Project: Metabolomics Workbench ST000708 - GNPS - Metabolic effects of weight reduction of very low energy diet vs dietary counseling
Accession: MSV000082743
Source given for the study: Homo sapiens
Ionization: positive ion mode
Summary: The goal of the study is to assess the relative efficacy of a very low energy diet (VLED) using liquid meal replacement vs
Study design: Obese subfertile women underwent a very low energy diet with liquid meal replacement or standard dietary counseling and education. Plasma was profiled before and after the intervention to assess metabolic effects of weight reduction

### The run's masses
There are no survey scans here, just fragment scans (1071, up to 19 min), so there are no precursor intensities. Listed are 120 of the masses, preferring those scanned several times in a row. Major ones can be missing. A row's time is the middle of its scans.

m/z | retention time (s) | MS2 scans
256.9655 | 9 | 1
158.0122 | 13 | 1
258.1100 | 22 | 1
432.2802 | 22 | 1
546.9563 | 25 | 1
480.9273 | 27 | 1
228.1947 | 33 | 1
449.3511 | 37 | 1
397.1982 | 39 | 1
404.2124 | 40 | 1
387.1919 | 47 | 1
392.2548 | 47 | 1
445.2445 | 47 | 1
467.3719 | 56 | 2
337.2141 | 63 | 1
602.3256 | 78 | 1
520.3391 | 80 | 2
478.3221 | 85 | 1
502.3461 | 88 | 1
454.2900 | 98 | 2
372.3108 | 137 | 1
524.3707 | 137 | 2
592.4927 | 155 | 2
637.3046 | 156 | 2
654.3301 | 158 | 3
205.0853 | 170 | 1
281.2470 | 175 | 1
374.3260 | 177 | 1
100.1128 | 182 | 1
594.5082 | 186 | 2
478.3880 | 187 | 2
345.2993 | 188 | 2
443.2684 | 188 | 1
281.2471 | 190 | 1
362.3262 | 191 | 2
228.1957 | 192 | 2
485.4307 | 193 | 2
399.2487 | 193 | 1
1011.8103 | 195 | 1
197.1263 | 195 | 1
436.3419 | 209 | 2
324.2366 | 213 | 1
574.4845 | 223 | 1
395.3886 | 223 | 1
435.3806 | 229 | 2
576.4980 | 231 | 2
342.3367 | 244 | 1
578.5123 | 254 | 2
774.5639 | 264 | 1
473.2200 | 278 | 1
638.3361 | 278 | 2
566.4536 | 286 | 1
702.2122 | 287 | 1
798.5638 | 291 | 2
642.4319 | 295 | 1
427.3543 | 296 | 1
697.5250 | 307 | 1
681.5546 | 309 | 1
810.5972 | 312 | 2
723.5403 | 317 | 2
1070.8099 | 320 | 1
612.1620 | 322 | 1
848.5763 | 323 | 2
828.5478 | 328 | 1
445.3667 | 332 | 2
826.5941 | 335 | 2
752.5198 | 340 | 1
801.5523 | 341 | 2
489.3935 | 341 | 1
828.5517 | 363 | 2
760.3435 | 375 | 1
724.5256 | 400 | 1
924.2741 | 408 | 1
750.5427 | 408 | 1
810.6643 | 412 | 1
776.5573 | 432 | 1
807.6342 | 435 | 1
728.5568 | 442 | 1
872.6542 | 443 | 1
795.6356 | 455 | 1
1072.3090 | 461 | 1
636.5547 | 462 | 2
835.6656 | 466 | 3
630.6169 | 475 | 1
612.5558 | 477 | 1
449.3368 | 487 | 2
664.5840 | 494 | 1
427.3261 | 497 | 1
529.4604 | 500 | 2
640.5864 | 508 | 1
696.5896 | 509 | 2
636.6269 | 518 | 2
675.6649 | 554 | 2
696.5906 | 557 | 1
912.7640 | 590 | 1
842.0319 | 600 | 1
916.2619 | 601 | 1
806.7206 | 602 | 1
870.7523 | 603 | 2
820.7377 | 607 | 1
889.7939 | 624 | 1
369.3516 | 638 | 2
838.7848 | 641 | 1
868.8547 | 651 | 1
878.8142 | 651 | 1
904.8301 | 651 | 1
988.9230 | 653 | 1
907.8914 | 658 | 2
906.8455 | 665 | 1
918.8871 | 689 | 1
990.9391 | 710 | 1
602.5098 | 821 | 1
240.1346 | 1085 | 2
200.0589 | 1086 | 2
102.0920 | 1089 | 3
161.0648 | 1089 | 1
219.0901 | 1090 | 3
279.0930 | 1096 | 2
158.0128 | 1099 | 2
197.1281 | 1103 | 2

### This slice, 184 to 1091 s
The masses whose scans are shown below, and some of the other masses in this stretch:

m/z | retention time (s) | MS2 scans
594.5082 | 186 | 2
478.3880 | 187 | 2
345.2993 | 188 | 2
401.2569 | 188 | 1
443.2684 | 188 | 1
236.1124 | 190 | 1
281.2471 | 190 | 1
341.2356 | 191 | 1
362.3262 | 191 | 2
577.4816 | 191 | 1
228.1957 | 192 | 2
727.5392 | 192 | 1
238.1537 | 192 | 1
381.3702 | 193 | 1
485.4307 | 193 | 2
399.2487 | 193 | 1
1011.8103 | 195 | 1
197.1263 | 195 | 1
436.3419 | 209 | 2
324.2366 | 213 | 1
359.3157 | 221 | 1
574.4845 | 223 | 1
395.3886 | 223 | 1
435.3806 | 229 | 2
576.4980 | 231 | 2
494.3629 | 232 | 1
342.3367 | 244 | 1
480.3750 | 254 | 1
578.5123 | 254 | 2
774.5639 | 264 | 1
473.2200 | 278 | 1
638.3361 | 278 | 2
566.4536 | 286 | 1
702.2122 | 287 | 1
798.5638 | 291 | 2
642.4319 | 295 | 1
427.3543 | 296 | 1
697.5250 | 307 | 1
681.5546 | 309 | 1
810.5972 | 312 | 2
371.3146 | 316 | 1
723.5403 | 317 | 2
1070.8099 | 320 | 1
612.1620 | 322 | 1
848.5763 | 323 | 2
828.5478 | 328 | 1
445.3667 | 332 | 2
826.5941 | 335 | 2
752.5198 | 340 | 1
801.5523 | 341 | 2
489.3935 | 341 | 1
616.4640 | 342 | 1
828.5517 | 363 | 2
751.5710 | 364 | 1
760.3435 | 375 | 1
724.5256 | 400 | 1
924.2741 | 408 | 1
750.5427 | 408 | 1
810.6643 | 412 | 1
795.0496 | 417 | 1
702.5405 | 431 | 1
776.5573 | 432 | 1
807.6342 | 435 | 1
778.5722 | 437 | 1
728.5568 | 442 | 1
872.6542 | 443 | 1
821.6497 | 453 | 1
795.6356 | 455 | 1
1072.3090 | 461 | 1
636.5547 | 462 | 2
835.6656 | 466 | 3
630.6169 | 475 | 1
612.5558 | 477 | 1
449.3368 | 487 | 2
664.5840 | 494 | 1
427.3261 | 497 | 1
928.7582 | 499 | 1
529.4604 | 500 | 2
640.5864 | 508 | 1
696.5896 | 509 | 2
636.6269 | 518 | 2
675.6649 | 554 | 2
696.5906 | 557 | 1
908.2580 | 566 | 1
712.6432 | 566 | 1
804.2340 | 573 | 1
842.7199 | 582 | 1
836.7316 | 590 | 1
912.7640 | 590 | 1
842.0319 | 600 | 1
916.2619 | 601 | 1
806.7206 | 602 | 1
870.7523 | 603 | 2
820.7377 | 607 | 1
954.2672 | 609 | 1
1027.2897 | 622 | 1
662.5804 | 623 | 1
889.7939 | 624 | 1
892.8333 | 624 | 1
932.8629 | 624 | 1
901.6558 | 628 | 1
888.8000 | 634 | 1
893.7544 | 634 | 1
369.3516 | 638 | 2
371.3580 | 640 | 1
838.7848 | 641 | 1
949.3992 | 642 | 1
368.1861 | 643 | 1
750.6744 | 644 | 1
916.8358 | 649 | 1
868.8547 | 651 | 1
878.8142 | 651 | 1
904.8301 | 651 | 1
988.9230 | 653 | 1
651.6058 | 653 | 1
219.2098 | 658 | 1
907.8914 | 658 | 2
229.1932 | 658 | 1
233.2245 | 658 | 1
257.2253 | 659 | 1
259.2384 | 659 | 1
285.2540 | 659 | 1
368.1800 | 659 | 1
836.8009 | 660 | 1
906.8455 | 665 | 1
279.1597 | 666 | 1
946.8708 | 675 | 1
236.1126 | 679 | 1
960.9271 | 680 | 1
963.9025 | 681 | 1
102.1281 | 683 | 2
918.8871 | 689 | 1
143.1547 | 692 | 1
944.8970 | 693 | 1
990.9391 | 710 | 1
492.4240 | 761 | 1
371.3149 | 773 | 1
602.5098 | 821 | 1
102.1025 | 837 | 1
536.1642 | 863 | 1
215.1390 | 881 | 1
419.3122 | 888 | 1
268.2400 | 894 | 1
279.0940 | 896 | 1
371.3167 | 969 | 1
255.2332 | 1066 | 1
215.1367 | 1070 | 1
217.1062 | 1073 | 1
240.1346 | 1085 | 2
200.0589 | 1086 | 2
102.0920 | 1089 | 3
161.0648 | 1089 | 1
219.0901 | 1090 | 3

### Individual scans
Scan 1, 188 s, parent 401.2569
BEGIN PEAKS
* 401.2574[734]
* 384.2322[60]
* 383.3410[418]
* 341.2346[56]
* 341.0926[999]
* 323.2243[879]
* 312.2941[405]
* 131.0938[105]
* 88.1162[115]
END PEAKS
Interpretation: Ion formula probably C18H40O7P+. What was isolated is the M+2 isotope of that ion.

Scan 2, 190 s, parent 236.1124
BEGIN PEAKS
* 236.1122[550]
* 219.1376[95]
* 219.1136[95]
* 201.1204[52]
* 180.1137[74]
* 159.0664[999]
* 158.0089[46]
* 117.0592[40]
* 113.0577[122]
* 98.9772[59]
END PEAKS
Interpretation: Composition C9H18NO6+; not identified further. This scan alone may not settle the call.

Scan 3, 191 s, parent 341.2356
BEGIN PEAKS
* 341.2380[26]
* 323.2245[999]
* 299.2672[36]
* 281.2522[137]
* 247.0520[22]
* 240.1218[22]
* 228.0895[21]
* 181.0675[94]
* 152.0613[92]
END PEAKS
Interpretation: Likely calcium adduct ion: CaC18H37O3+. Confidence 0.53.

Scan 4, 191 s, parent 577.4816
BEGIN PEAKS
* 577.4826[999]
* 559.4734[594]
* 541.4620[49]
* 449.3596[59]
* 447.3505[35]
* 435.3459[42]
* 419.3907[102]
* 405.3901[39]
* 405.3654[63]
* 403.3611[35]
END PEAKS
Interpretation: Ion formula probably C36H65O5+. Confidence 0.56.
Annotated peaks:
419.3907 C28H51O2+
435.3459 C27H47O4+
541.4620 C36H61O3+ (2 H2O lost)
559.4734 C36H63O4+ (H2O lost)
577.4826 C36H65O5+ precursor

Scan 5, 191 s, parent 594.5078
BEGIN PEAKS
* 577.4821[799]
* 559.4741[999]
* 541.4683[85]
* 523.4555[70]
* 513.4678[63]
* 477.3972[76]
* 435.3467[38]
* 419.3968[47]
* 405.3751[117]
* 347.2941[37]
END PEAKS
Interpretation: Likely formula C36H64O5 ([M+NH4]+, ion C36H68NO5+). Confidence 0.85.
Annotated peaks:
513.4678 C35H61O2+
559.4741 C36H63O4+ (H2O + NH3 lost)
577.4821 C36H65O5+ (NH3 lost)

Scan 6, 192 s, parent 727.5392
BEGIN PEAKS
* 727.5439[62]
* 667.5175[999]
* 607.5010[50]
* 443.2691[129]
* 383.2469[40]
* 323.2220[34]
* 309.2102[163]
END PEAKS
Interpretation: Losses from the precursor: C2H4O2 to 667.5175. Formula candidates: C40H76N2O7P+, score 0.11. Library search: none.

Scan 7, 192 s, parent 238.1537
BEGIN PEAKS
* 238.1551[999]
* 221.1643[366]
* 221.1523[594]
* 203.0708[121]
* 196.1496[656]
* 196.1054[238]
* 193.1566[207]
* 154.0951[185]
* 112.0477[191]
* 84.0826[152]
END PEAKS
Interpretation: No formula scored well. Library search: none.

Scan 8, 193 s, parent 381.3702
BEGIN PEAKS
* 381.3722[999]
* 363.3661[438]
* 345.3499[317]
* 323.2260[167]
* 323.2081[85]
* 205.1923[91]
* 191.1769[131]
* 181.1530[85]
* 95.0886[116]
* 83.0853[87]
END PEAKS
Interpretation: Ion formula probably C25H49O2+. This scan alone may not settle the call.

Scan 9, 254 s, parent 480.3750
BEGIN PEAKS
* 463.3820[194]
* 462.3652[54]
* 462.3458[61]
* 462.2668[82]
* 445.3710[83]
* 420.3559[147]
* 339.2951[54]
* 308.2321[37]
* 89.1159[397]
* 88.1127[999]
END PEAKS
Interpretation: Losses from the precursor: C2H4O2 to 420.3559. By mass alone: 88.1127 C5H14N+. No formula scored well. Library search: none.

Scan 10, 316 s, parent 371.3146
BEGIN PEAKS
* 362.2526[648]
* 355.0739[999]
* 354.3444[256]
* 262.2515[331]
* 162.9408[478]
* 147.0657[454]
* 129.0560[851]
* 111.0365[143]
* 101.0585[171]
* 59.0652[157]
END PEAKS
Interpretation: Ion formula probably C22H43O4+.

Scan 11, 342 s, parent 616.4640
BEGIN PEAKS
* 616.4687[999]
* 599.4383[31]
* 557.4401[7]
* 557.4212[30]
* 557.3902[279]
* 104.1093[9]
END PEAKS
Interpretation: Losses from the precursor: NH3 to 599.4383, C3H9N to 557.3902. No formula scored well. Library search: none.

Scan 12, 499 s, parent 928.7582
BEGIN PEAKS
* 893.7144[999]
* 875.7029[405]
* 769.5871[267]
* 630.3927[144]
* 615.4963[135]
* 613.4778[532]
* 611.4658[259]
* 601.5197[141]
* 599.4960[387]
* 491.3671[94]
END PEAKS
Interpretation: Ion formula probably C57H102NO8+.

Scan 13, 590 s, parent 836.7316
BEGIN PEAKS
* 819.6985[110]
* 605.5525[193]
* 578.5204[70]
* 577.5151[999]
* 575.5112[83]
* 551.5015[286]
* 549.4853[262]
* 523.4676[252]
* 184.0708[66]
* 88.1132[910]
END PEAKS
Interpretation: Ion formula probably C51H98NO7+. This spectrum alone may not be enough to confirm it.

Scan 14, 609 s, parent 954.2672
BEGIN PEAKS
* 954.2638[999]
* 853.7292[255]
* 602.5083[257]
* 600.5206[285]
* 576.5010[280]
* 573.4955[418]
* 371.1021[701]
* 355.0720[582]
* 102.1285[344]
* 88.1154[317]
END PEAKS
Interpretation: Reads as siloxane background ion. This scan alone may not settle the call. Confidence 0.93.

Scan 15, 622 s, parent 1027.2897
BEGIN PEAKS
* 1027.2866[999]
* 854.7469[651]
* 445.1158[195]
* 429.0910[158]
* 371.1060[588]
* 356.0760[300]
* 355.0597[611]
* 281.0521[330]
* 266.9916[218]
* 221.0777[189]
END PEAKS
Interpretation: Reads as siloxane background ion. This scan alone may not settle the call. Confidence 0.93.

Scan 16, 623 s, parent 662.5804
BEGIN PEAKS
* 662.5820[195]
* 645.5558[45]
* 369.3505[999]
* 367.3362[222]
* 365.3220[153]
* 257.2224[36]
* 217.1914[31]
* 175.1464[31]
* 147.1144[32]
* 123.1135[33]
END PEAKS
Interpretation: A weak lead: CE 18:4, C45H72O2, [M+NH4]+. Confidence 0.67.
Annotated peaks:
365.3220 C27H41+
367.3362 C27H43+
369.3505 C27H45+
662.5820 C45H76NO2+ precursor

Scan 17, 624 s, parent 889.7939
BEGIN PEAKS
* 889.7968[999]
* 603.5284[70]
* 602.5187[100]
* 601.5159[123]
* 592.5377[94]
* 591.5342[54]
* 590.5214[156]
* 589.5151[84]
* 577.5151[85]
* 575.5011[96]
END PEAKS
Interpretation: Ion formula probably C55H105N2O6+. This ion alone may not settle the call. Confidence 0.80.
Annotated peaks:
577.5151 C32H69N2O6+
589.5151 C33H69N2O6+
591.5342 C38H71O4+
603.5284 C34H71N2O6+
889.7968 C55H105N2O6+ precursor

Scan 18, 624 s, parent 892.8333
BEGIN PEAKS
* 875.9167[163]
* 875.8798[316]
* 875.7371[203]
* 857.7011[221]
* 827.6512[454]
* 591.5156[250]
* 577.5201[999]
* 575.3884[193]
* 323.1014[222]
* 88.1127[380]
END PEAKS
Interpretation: Composition C56H110NO6+; not identified further.

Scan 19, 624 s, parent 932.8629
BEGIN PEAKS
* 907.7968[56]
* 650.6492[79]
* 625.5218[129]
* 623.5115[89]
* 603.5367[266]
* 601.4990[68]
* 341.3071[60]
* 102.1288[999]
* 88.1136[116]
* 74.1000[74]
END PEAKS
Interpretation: Ion formula probably C59H114NO6+. This scan alone may not settle the call.

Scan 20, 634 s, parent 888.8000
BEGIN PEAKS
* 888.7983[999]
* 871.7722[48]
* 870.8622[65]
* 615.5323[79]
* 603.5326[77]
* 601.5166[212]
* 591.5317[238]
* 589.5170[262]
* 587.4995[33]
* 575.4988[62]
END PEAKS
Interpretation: triacylglycerol; TG 53:3; C56H102O6; [M+NH4]+.
Annotated peaks:
589.5170 C38H69O4+
591.5317 C38H71O4+
601.5166 C39H69O4+
603.5326 C39H71O4+
615.5323 C40H71O4+
871.7722 C56H103O6+ (NH3 lost)
888.7983 C56H106NO6+ precursor

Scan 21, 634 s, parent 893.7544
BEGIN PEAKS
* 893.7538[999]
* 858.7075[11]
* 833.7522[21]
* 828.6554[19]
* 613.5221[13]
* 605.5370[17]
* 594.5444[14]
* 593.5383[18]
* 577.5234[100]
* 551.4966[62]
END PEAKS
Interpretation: Elutes with scan 20, and together they fit one molecule, C56H102O6, as [M+NH4]+ there and [M+Na]+ here. The ion is then C56H102NaO6+.

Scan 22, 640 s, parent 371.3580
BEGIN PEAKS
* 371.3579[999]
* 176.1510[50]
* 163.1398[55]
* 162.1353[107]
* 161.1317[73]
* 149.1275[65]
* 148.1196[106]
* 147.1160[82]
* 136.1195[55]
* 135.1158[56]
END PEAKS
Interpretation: By mass alone: 161.1317 C12H17+, 149.1275 C6H17N2O2+, 147.1160 C11H15+. No formula scored well. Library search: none.

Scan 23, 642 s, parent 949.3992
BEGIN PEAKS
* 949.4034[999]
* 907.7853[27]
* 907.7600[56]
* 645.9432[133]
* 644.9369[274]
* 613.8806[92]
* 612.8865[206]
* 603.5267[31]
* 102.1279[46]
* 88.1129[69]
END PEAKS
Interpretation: By mass alone: 102.1279 C6H16N+, 88.1129 C5H14N+. No formula scored well. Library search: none.

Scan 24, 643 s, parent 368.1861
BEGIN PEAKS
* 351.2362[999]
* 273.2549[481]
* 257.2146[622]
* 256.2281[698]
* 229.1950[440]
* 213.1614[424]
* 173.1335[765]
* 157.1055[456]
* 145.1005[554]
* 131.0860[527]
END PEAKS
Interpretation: By mass alone: 145.1005 C11H13+, 131.0860 C10H11+. No formula scored well. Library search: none.

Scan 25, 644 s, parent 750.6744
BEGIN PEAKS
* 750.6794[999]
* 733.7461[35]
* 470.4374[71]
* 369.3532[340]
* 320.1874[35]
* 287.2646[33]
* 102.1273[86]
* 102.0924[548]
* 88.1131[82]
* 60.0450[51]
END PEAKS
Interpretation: By mass alone: 102.1273 C6H16N+, 60.0450 C2H6NO+. No formula scored well. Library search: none.

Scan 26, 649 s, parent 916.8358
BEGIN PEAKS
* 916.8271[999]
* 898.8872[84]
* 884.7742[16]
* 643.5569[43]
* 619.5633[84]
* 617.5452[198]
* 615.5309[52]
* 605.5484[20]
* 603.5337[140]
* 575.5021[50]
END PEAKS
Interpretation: Composition C58H110NO6+; not identified further. Confidence 1.00.
Annotated peaks:
575.5021 C37H67O4+
603.5337 C39H71O4+
605.5484 C39H73O4+
615.5309 C40H71O4+
619.5633 C40H75O4+
643.5569 C41H73NO4+•
916.8271 C58H110NO6+ precursor

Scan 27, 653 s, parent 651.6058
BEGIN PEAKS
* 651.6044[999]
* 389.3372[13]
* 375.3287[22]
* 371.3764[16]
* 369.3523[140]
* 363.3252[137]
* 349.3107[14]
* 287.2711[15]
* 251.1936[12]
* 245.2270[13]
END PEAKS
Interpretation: A weak lead: CE 18:1, C45H78O2, [M+H]+. Confidence 0.57.
Annotated peaks:
245.2270 C18H29+
349.3107 C23H41O2+
363.3252 C24H43O2+
369.3523 C27H45+
651.6044 C45H79O2+ precursor

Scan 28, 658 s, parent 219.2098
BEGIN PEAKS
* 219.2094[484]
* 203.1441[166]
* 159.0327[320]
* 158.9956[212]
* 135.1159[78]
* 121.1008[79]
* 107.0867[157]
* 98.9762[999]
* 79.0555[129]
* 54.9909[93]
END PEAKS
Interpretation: Ion formula probably C16H27+. This spectrum alone may not be enough to confirm it. Much of the strong signal is not assigned to this ion.

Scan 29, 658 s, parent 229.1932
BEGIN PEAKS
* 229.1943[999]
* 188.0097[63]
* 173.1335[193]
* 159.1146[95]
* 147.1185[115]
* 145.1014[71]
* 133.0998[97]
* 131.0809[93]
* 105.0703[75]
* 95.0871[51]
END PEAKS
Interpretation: Composition C17H25+; not identified further. This scan alone may not settle the call.

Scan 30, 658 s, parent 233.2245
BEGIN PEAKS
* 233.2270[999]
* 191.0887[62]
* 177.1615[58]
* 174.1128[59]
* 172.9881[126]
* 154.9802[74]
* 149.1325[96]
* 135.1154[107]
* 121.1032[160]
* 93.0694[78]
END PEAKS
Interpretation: Ion formula probably C17H29+. This scan alone may not settle the call.

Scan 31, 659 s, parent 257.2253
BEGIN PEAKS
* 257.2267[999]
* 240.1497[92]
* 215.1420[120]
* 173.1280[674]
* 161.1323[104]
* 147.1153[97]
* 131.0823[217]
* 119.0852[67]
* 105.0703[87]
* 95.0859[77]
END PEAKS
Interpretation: Ion formula probably C19H29+. This spectrum alone may not be enough to confirm it.

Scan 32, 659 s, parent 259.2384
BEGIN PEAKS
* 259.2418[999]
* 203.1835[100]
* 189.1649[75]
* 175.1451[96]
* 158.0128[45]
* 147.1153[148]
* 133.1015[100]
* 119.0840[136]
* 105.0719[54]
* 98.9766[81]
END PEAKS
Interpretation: No formula scored well. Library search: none.

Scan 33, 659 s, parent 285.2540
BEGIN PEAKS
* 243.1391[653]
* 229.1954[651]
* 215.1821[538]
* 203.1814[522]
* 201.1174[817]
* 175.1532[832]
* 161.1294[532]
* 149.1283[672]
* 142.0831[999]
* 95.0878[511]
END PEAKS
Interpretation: By mass alone: 149.1283 C6H17N2O2+. No formula scored well. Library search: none.

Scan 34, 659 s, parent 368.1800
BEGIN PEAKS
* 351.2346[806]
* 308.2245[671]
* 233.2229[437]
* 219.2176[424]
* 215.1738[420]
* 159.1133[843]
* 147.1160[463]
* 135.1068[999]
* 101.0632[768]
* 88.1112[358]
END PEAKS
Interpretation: By mass alone: 147.1160 C11H15+, 88.1112 C5H14N+. No formula scored well. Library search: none.

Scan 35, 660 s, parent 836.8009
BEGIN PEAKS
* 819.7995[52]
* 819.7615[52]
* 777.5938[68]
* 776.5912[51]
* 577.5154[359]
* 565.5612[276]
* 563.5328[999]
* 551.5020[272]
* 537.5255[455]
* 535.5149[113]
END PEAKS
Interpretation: Ion formula probably C53H106NO5+. This scan alone may not settle the call.

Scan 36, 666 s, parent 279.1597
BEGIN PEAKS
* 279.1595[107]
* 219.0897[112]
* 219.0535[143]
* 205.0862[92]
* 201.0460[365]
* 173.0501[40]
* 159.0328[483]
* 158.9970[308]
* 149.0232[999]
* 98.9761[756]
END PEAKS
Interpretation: Likely calcium adduct ion: CaC10H27N2O4+. Confidence 0.73.

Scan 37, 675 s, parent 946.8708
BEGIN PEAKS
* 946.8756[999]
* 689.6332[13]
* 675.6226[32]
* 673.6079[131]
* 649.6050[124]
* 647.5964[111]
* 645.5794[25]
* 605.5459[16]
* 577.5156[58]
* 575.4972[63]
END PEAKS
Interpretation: Composition C60H116NO6+; not identified further.

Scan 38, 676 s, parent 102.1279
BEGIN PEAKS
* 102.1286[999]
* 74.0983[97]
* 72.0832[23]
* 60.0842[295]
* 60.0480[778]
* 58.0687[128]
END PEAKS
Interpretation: Ion formula probably C6H16N+. Much of the strong signal is not assigned to this ion.

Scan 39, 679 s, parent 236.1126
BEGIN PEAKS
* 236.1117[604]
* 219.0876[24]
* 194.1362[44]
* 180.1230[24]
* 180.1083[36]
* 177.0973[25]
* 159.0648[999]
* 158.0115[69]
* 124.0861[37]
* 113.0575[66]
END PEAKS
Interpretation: [M+NH4]+ of C9H14O6; probably triacetin, CC(=O)OCC(COC(C)=O)OC(C)=O or a near isomer. Confidence 0.78.
Annotated peaks:
159.0648 C7H11O4+ (C2H7NO2 lost)
236.1117 C9H18NO6+ precursor
Candidates for C9H14O6 [M+NH4]+, with the chance of each:
triacetin, CC(=O)OCC(COC(C)=O)OC(C)=O, p=0.39
other, p=0.61

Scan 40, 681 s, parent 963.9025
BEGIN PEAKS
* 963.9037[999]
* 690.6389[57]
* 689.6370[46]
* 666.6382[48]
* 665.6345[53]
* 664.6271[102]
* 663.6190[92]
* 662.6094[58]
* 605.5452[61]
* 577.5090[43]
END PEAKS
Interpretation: Ion formula probably C60H119N2O6+. This ion alone may not settle the call. Confidence 0.72.
Annotated peaks:
577.5090 C36H67NO4+•
605.5452 C34H73N2O6+
662.6094 C42H80NO4+
664.6271 C42H82NO4+
666.6382 C42H84NO4+
689.6370 C40H85N2O6+
690.6389 C44H84NO4+
963.9037 C60H119N2O6+ precursor

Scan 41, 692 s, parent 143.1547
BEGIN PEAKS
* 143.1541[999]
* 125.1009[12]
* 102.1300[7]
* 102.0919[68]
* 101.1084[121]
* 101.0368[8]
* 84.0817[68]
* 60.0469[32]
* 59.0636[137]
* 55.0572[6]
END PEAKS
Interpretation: Ion formula probably C8H19N2+. This spectrum alone may not be enough to confirm it.

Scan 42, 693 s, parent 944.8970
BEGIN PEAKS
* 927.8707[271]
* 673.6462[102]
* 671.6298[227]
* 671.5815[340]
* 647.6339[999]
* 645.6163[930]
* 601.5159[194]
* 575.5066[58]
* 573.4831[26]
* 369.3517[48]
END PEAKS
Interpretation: Ion formula probably C61H118NO5+.
Annotated peaks:
369.3517 C27H45+
575.5066 C37H67O4+
645.6163 C43H81O3+
647.6339 C43H83O3+
671.6298 C45H83O3+
673.6462 C45H85O3+
927.8707 C61H115O5+ (NH3 lost)

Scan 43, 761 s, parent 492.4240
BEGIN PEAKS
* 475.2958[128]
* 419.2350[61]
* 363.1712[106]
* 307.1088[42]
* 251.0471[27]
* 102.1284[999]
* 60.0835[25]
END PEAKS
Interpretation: By mass alone: 102.1284 C6H16N+. Formula candidates: C27H58NO6+, score 0.38. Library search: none.

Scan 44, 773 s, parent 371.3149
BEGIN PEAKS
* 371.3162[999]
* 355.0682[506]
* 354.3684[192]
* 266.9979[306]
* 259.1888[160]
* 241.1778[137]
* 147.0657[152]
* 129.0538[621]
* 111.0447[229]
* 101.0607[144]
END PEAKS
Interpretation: Likely formula C22H42O4 ([M+H]+, ion C22H43O4+). Confidence 0.95. Likely class: Fatty Acyls.
Annotated peaks:
101.0607 C5H9O2+
111.0447 C6H7O2+
129.0538 C6H9O3+
147.0657 C6H11O4+
259.1888 C14H27O4+
371.3162 C22H43O4+ precursor

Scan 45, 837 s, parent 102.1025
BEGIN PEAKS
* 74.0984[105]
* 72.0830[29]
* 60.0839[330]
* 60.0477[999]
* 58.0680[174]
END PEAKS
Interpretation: Ion formula probably C4H12N3+. This spectrum alone may not be enough to confirm it. Much of the strong signal is not assigned to this ion.

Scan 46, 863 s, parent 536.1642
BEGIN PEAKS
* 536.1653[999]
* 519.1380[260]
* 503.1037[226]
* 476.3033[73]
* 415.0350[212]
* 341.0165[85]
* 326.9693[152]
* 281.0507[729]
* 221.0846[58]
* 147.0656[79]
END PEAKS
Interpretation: Reads as siloxane background ion. Confidence 0.95.

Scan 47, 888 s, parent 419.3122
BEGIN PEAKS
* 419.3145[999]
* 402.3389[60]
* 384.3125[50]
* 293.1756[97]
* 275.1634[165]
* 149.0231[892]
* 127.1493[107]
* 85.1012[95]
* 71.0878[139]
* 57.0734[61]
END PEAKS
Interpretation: By mass alone: 85.1012 C6H13+. No formula scored well. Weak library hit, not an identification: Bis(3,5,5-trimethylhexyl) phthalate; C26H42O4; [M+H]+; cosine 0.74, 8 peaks.

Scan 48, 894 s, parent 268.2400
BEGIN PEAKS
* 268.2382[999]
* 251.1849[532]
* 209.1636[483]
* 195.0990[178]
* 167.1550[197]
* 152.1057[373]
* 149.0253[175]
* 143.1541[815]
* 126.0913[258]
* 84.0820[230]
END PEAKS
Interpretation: By mass alone: 167.1550 C10H19N2+, 143.1541 C8H19N2+. No formula scored well. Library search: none.

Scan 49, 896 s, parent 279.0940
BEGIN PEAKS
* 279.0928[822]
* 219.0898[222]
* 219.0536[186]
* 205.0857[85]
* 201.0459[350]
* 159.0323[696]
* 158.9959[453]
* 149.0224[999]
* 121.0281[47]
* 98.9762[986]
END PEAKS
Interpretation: Composition C18H16OP+; not identified further. Much of the strong signal is not assigned to this ion.

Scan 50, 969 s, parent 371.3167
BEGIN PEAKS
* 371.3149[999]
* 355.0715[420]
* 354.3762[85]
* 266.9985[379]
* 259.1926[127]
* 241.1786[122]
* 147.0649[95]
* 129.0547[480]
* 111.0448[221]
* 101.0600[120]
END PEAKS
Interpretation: Likely formula C22H42O4 ([M+H]+, ion C22H43O4+).

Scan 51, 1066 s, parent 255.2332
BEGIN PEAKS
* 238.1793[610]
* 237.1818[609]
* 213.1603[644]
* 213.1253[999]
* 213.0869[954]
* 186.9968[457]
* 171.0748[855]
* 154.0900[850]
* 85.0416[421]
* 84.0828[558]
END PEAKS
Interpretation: No formula scored well. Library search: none.

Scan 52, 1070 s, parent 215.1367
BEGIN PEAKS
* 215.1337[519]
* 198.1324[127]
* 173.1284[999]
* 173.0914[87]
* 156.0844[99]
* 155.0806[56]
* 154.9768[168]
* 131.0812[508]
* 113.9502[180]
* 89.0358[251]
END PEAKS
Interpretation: By mass alone: 173.0914 C7H13N2O3+, 131.0812 C5H11N2O2+. No formula scored well. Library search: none.

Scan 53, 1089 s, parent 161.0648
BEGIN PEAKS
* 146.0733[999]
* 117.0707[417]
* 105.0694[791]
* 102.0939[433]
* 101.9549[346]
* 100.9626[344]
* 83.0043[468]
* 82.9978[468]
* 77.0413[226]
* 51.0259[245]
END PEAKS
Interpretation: No formula scored well. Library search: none.

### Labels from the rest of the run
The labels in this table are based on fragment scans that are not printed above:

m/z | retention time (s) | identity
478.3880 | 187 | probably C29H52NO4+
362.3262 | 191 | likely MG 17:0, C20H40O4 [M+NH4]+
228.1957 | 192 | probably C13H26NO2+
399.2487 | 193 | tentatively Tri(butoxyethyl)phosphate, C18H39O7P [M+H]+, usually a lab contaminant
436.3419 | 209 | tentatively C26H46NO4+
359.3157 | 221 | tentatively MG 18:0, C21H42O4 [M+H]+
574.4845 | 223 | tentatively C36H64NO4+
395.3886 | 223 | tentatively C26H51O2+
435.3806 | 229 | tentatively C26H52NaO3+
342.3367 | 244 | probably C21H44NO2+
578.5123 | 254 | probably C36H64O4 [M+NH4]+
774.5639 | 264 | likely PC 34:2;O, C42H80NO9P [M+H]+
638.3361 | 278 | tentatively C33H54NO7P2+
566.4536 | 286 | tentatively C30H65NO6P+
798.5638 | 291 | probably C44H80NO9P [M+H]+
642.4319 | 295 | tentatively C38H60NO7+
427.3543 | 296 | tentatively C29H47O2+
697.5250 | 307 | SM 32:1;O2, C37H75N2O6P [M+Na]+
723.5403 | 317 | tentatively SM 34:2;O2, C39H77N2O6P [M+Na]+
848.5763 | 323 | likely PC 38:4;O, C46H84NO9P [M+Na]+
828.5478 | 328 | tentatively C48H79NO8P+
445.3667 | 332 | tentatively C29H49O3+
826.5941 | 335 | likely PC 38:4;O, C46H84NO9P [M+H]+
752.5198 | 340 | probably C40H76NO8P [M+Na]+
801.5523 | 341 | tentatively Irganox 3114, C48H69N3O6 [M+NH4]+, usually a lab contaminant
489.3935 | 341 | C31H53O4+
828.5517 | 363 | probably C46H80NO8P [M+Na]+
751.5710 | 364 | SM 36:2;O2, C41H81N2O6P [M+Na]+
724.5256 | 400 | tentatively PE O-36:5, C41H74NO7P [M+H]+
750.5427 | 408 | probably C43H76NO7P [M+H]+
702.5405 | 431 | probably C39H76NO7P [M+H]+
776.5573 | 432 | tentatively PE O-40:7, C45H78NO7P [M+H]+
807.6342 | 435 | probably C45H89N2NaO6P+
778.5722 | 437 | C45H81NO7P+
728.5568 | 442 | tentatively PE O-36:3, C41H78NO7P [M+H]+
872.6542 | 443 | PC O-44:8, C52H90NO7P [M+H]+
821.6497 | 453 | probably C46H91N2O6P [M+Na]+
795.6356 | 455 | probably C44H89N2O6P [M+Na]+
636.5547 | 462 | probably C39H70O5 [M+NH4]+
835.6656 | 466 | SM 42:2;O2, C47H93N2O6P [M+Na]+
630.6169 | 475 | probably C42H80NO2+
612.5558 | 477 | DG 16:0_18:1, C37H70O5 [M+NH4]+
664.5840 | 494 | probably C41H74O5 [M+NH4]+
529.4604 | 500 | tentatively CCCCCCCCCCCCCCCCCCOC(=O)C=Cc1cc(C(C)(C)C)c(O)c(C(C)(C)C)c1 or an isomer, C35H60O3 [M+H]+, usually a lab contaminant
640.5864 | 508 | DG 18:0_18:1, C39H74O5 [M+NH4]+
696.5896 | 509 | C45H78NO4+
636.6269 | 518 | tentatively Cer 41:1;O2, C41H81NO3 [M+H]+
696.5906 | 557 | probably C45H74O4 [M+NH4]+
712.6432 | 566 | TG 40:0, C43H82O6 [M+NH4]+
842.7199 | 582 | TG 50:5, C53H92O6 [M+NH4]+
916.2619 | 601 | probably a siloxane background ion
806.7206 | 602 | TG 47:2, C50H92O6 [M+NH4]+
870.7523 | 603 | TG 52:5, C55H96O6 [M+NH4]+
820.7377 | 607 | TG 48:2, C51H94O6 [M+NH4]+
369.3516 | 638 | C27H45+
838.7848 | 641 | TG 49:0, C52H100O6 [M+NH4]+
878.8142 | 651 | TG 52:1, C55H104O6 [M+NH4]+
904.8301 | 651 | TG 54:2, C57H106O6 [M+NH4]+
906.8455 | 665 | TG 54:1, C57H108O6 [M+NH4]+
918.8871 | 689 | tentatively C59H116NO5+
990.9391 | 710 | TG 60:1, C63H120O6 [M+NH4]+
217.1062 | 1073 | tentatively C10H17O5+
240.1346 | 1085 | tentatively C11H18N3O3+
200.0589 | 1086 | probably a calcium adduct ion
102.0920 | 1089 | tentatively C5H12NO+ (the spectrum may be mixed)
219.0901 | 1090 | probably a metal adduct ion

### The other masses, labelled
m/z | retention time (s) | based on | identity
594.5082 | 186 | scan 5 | probably C36H64O5 [M+NH4]+
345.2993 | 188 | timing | probably [M+H]+ of the molecule that gives 362.3262 (likely MG 17:0)
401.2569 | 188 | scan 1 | perhaps an isotope peak of C18H40O7P+
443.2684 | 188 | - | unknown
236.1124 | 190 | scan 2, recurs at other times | probably C9H18NO6+ (perhaps background, or a peak's tail)
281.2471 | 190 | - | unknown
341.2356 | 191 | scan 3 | probably a calcium adduct ion
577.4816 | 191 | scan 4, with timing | probably [M+H]+ of the molecule that gives 594.5082 (C36H64O5)
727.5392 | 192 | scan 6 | unknown
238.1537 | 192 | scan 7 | unknown
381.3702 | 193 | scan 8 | tentatively C25H49O2+
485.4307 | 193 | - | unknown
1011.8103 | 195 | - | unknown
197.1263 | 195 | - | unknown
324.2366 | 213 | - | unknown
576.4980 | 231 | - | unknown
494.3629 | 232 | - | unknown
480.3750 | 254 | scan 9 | unknown
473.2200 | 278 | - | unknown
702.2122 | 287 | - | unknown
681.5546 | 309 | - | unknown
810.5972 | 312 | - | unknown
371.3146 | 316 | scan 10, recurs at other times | tentatively C22H43O4+ (perhaps background, or a peak's tail)
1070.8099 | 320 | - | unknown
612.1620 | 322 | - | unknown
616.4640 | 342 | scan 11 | unknown
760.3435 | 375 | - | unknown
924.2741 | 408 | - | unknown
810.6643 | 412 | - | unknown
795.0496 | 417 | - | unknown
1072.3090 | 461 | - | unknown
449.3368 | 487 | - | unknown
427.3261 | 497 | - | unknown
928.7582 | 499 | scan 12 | tentatively C57H102NO8+
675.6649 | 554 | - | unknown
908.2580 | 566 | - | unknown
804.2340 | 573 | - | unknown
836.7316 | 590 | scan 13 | tentatively C51H98NO7+
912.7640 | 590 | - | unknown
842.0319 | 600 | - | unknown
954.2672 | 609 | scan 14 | probably a siloxane background ion
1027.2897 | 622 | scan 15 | probably a siloxane background ion
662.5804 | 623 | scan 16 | tentatively CE 18:4, C45H72O2 [M+NH4]+
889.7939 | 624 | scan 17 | tentatively C55H105N2O6+
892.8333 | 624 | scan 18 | probably C56H110NO6+
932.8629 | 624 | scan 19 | tentatively C59H114NO6+
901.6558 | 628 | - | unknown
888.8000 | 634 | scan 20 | TG 53:3, C56H102O6 [M+NH4]+
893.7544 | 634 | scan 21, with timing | probably [M+Na]+ of the molecule that gives 888.8000 (TG 53:3)
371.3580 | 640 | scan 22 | unknown
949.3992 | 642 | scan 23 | unknown
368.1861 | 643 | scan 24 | unknown
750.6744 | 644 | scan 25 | unknown
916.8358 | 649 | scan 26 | C58H110NO6+
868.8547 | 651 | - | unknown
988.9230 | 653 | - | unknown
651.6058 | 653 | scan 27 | tentatively CE 18:1, C45H78O2 [M+H]+
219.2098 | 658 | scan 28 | tentatively C16H27+ (the spectrum may be mixed)
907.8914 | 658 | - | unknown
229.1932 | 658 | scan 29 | probably C17H25+
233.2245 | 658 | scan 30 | tentatively C17H29+
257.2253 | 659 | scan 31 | tentatively C19H29+
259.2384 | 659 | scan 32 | unknown
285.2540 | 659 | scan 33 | unknown
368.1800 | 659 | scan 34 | unknown
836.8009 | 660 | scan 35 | tentatively C53H106NO5+
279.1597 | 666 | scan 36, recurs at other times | probably a calcium adduct ion (perhaps background, or a peak's tail)
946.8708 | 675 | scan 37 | probably C60H116NO6+
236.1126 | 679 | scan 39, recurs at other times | likely triacetin or an isomer, C9H14O6 [M+NH4]+ (perhaps background, or a peak's tail)
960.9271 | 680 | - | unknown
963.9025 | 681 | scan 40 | tentatively C60H119N2O6+
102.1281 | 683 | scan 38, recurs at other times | tentatively C6H16N+ (the spectrum may be mixed) (perhaps background, or a peak's tail)
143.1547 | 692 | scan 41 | tentatively C8H19N2+
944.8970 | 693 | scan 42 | tentatively C61H118NO5+
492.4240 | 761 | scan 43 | unknown
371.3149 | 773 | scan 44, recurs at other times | probably C22H42O4 [M+H]+ (perhaps background, or a peak's tail)
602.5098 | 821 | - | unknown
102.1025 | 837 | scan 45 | tentatively C4H12N3+ (the spectrum may be mixed)
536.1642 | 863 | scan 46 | probably a siloxane background ion
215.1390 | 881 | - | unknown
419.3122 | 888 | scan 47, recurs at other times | unknown (perhaps background, or a peak's tail)
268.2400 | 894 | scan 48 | unknown
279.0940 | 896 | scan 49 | probably C18H16OP+ (the spectrum may be mixed)
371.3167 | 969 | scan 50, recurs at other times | probably C22H42O4 [M+H]+ (perhaps background, or a peak's tail)
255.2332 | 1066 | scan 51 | unknown
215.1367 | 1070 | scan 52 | unknown
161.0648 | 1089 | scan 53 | unknown

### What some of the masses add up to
- At 186 s, 2 masses probably come from one molecule, C36H64O5: 594.5082 [M+NH4]+ and 577.4816 [M+H]+.
- At 191 s, 2 masses probably come from one molecule, likely MG 17:0 (C20H40O4): 362.3262 [M+NH4]+ and 345.2993 [M+H]+.
- At 634 s, 2 masses probably come from one molecule, TG 53:3 (C56H102O6): 888.8000 [M+NH4]+ and 893.7544 [M+Na]+.